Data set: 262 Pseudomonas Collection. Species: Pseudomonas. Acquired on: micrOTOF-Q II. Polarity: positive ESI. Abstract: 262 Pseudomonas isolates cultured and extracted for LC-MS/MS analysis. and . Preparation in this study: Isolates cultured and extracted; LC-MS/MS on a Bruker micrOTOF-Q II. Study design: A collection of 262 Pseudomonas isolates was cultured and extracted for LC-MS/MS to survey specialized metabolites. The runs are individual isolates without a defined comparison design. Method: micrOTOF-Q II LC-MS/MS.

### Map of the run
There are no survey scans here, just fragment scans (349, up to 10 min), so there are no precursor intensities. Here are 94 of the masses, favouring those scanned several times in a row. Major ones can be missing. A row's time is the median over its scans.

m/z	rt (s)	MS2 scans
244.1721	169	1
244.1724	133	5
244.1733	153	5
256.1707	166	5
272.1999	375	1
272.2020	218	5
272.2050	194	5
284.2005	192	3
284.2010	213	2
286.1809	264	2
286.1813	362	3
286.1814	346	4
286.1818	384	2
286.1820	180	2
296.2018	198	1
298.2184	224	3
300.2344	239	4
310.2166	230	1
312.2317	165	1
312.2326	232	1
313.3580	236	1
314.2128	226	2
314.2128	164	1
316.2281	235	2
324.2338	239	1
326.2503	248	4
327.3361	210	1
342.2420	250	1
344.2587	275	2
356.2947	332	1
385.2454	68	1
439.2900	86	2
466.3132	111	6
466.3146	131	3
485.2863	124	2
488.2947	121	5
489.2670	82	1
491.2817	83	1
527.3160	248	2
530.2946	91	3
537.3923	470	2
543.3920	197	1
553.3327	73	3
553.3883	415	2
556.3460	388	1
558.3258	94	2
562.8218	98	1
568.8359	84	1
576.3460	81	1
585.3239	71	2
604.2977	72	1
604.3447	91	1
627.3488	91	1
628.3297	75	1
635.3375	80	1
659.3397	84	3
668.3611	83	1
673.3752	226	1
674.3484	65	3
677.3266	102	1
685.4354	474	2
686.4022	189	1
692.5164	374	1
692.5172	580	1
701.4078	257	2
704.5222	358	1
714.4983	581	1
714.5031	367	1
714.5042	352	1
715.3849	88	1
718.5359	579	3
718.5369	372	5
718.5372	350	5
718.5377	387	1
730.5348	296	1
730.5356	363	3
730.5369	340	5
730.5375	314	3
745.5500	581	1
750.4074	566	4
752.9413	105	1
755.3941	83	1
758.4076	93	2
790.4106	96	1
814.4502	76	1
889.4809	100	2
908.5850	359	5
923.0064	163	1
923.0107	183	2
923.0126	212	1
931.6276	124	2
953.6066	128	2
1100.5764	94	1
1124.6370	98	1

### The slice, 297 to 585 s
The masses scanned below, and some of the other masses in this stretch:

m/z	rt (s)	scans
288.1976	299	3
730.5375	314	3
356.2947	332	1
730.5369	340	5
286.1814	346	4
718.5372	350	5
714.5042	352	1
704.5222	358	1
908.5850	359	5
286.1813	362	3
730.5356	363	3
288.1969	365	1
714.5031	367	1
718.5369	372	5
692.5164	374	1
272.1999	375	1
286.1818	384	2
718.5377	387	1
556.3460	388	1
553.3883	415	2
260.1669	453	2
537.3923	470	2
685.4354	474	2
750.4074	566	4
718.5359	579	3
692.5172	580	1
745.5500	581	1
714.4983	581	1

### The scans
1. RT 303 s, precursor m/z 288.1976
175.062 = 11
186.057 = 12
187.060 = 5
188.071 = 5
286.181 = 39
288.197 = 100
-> Likely calcium adduct ion: CaC17H30N+. (p = 0.56)

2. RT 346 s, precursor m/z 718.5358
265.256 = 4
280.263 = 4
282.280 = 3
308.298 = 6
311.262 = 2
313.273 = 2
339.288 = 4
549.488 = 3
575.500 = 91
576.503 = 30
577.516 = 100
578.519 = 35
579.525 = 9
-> The ion is C39H77NO8P+. (p = 1.00). Class: Glycerophospholipids.
Peak formulas, by exact mass: 308.298 = C20H38NO+ | 339.288 = C21H39O3+ | 577.516 = C37H69O4+

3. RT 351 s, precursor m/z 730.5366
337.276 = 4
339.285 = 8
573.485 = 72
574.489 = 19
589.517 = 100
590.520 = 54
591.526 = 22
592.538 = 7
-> The ion is C40H77NO8P+. (p = 0.93). Class: Glycerophospholipids.
Peak formulas, by exact mass: 589.517 = C38H69O4+

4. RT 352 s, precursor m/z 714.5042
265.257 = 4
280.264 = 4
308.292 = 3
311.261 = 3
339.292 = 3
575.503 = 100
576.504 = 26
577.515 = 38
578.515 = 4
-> Ion formula probably C39H73NO8P+. (p = 0.79). Class: Glycerophospholipids.
Peak formulas, by exact mass: 280.264 = C18H34NO+ | 575.503 = C37H67O4+ | 578.515 = C36H68NO4+

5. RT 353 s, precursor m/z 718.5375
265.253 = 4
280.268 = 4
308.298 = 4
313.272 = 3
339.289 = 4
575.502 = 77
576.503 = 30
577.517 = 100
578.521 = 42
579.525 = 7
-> The ion is C39H77NO8P+. (p = 1.00). Class: Glycerophospholipids.
Peak formulas, by exact mass: 339.289 = C21H39O3+ | 577.517 = C37H69O4+

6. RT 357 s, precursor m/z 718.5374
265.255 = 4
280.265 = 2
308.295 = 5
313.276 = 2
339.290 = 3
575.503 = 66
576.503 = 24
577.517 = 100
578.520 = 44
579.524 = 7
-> The ion is C39H77NO8P+. (p = 1.00). Class: Glycerophospholipids.
Peak formulas, by exact mass: 265.255 = C18H33O+ | 308.295 = C20H38NO+ | 575.503 = C37H67O4+ | 577.517 = C37H69O4+

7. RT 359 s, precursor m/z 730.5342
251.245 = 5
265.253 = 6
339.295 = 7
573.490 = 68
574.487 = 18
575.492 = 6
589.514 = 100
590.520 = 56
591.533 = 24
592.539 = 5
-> The ion is C40H77NO8P+. (p = 0.93). Class: Glycerophospholipids.
Peak formulas, by exact mass: 265.253 = C18H33O+ | 573.490 = C37H65O4+

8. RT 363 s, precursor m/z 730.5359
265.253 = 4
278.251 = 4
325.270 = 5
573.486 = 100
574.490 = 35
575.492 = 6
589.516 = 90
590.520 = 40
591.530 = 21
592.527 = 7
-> Ion C40H77NO8P+, likely [M+H]+ of C40H76NO8P; structure open. (p = 0.93). Class: Glycerophospholipids.
Peak formulas, by exact mass: 265.253 = C18H33O+ | 573.486 = C37H65O4+ | 589.516 = C38H69O4+

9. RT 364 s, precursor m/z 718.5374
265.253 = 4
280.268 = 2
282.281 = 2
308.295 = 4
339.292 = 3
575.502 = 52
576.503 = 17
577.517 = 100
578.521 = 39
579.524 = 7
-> Ion C39H77NO8P+, likely [M+H]+ of C39H76NO8P; structure open. (p = 0.99). Class: Glycerophospholipids.
Peak formulas, by exact mass: 577.517 = C37H69O4+

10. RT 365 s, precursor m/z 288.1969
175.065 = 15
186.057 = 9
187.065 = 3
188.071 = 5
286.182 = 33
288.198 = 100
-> The ion is C18H26NO2+.

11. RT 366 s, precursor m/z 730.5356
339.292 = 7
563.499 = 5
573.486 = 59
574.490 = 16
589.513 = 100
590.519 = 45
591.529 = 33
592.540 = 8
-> The ion is C40H77NO8P+. (p = 0.93) Class: Glycerophospholipids.

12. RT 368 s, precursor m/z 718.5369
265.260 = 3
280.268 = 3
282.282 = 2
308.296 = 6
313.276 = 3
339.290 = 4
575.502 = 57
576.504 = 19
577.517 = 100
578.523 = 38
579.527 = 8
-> Ion C39H77NO8P+, likely [M+H]+ of C39H76NO8P; structure open. (p = 0.99). Class: Glycerophospholipids.
Peak formulas, by exact mass: 308.296 = C20H38NO+ | 339.290 = C21H39O3+ | 577.517 = C37H69O4+

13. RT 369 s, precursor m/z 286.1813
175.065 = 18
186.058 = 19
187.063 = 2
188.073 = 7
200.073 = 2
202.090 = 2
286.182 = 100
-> Likely calcium adduct ion: CaC15H29NNa+. (p = 0.79)

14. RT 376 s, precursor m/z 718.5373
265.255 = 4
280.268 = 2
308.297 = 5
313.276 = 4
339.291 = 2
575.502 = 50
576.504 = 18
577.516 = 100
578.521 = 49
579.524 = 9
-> Ion C39H77NO8P+, likely [M+H]+ of C39H76NO8P; structure open. (p = 0.99). Class: Glycerophospholipids.
Peak formulas, by exact mass: 308.297 = C20H38NO+ | 577.516 = C37H69O4+

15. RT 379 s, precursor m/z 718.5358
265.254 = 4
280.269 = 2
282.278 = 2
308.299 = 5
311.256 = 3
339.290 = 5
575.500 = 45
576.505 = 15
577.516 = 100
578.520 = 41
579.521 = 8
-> The ion is C39H77NO8P+. (p = 1.00). Class: Glycerophospholipids.
Peak formulas, by exact mass: 339.290 = C21H39O3+ | 577.516 = C37H69O4+

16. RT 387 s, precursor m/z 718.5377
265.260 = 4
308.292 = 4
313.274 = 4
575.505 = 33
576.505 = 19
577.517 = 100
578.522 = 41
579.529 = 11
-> Ion C39H77NO8P+, likely [M+H]+ of C39H76NO8P; structure open. (p = 0.99). Class: Glycerophospholipids.
Peak formulas, by exact mass: 308.292 = C20H38NO+ | 313.274 = C19H37O3+ | 575.505 = C37H67O4+ | 577.517 = C37H69O4+

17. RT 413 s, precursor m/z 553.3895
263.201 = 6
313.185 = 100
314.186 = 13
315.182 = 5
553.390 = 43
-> Ion C30H58NaO5S+, likely [M+Na]+ of C30H58O5S; structure open. (p = 0.71).
Structure candidates for C30H58O5S [M+Na]+, most likely first: Didodecyl 3,3'-sulphinylbispropionate, CCCCCCCCCCCCOC(=O)CC[S+]([O-])CCC(=O)OCCCCCCCCCCCC: 37% | something else: 63%
Peak formulas, by exact mass: 313.185 = C17H29O3S+ | 553.390 = C30H58NaO5S+ precursor

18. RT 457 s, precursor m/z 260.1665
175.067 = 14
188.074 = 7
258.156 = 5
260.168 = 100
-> Likely calcium adduct ion: CaC15H26N+. (p = 0.58)

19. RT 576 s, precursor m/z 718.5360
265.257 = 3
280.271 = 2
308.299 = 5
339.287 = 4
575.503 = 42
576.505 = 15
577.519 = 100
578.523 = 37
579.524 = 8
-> Ion C39H77NO8P+, likely [M+H]+ of C39H76NO8P; structure open. (p = 0.99). Class: Glycerophospholipids.
Peak formulas, by exact mass: 339.287 = C21H39O3+ | 575.503 = C37H67O4+ | 577.519 = C37H69O4+

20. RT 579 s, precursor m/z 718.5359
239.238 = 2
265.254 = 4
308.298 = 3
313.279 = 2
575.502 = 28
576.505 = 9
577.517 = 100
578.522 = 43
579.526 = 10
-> Ion C39H77NO8P+, likely [M+H]+ of C39H76NO8P; structure open. (p = 0.99). Class: Glycerophospholipids.
Peak formulas, by exact mass: 577.517 = C37H69O4+

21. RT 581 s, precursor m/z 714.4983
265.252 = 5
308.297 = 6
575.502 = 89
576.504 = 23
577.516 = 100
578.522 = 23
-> Probably PE 32:0, C37H74NO8P, as [M+Na]+. Another ion of the same compound would help confirm this. (p = 0.86).
Peak formulas, by exact mass: 308.297 = C20H38NO+ | 575.502 = C35H68NaO4+ | 577.516 = C35H70NaO4+

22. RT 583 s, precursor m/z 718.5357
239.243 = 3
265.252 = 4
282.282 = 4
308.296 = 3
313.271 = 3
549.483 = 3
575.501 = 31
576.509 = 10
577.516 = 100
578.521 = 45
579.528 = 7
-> Ion C39H77NO8P+, likely [M+H]+ of C39H76NO8P; structure open. (p = 0.99). Class: Glycerophospholipids.
Peak formulas, by exact mass: 576.509 = C33H71NO4P+ | 577.516 = C37H69O4+

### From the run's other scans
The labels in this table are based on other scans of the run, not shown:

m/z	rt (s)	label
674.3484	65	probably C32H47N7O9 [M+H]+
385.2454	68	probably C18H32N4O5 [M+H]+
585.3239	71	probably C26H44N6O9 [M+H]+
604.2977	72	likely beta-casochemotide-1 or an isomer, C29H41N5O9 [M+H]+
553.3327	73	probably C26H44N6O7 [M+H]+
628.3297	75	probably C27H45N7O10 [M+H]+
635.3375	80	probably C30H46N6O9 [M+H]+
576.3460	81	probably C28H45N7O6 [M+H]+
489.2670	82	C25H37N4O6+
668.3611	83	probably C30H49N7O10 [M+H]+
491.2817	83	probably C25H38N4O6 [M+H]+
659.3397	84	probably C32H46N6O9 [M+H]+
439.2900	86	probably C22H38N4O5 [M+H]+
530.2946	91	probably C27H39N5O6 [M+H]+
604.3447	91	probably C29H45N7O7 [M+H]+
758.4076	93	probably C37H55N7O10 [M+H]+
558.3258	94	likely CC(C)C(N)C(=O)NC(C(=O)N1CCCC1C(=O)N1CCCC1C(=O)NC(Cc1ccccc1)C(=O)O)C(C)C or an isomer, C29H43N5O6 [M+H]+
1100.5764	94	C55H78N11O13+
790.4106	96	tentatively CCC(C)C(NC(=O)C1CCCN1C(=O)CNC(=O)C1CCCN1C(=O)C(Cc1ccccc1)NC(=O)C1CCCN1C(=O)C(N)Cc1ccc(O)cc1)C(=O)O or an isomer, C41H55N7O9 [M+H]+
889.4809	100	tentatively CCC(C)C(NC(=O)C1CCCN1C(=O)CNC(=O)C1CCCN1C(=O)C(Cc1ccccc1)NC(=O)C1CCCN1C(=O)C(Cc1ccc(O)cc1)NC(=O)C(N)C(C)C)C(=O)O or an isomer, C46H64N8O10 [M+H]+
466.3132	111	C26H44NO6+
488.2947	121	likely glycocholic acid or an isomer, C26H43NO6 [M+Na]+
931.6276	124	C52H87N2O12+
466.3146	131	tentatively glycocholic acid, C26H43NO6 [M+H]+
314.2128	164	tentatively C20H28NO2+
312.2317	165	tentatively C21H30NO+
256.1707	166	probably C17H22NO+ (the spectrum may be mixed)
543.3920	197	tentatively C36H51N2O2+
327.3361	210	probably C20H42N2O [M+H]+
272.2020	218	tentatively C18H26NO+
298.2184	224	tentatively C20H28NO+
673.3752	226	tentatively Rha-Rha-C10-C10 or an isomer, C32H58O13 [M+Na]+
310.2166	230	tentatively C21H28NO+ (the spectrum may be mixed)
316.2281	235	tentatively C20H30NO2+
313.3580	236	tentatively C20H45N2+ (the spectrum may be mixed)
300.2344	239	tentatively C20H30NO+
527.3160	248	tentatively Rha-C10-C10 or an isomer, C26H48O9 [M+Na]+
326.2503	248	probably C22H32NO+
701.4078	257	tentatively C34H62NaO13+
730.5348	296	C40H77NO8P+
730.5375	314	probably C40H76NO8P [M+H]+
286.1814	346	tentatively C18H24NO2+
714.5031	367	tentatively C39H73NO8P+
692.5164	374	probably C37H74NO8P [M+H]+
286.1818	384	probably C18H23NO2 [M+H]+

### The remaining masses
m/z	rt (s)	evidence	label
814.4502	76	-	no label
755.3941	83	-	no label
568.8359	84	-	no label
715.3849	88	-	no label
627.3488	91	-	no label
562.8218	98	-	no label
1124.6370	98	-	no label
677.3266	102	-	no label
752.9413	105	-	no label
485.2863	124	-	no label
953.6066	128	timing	probably [2M+Na]+ of the molecule that gives 466.3146 (tentatively glycocholic acid)
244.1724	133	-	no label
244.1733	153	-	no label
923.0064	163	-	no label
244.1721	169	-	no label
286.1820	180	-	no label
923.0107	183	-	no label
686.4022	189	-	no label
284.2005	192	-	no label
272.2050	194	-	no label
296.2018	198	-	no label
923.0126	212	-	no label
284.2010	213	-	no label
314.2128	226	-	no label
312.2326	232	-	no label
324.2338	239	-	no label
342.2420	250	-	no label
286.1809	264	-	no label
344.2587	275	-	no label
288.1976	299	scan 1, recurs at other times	probably a calcium adduct ion (perhaps background, or a peak's tail)
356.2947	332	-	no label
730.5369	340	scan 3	C40H77NO8P+
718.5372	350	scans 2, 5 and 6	C39H77NO8P+
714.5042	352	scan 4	tentatively C39H73NO8P+
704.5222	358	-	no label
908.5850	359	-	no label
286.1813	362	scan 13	probably a calcium adduct ion
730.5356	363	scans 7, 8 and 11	probably C40H76NO8P [M+H]+
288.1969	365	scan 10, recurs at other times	probably C18H26NO2+ (perhaps background, or a peak's tail)
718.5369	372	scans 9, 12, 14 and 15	probably C39H76NO8P [M+H]+
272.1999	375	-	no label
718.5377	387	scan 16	probably C39H76NO8P [M+H]+
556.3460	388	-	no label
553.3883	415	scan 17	probably C30H58O5S [M+Na]+
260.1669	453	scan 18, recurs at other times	probably a calcium adduct ion (perhaps background, or a peak's tail)
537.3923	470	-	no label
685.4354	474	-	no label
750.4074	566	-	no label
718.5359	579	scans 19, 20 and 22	probably C39H76NO8P [M+H]+
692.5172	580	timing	probably [M+H]+ of the molecule that gives 714.4983 (likely PE 32:0)
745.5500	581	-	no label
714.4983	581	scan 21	likely PE 32:0, C37H74NO8P [M+Na]+

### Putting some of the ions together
- At 131 s, 2 masses probably come from one molecule, tentatively glycocholic acid (C26H43NO6): 466.3146 [M+H]+ and 953.6066 [2M+Na]+.
- At 581 s, 2 masses probably come from one molecule, likely PE 32:0 (C37H74NO8P): 714.4983 [M+Na]+ and 692.5172 [M+H]+.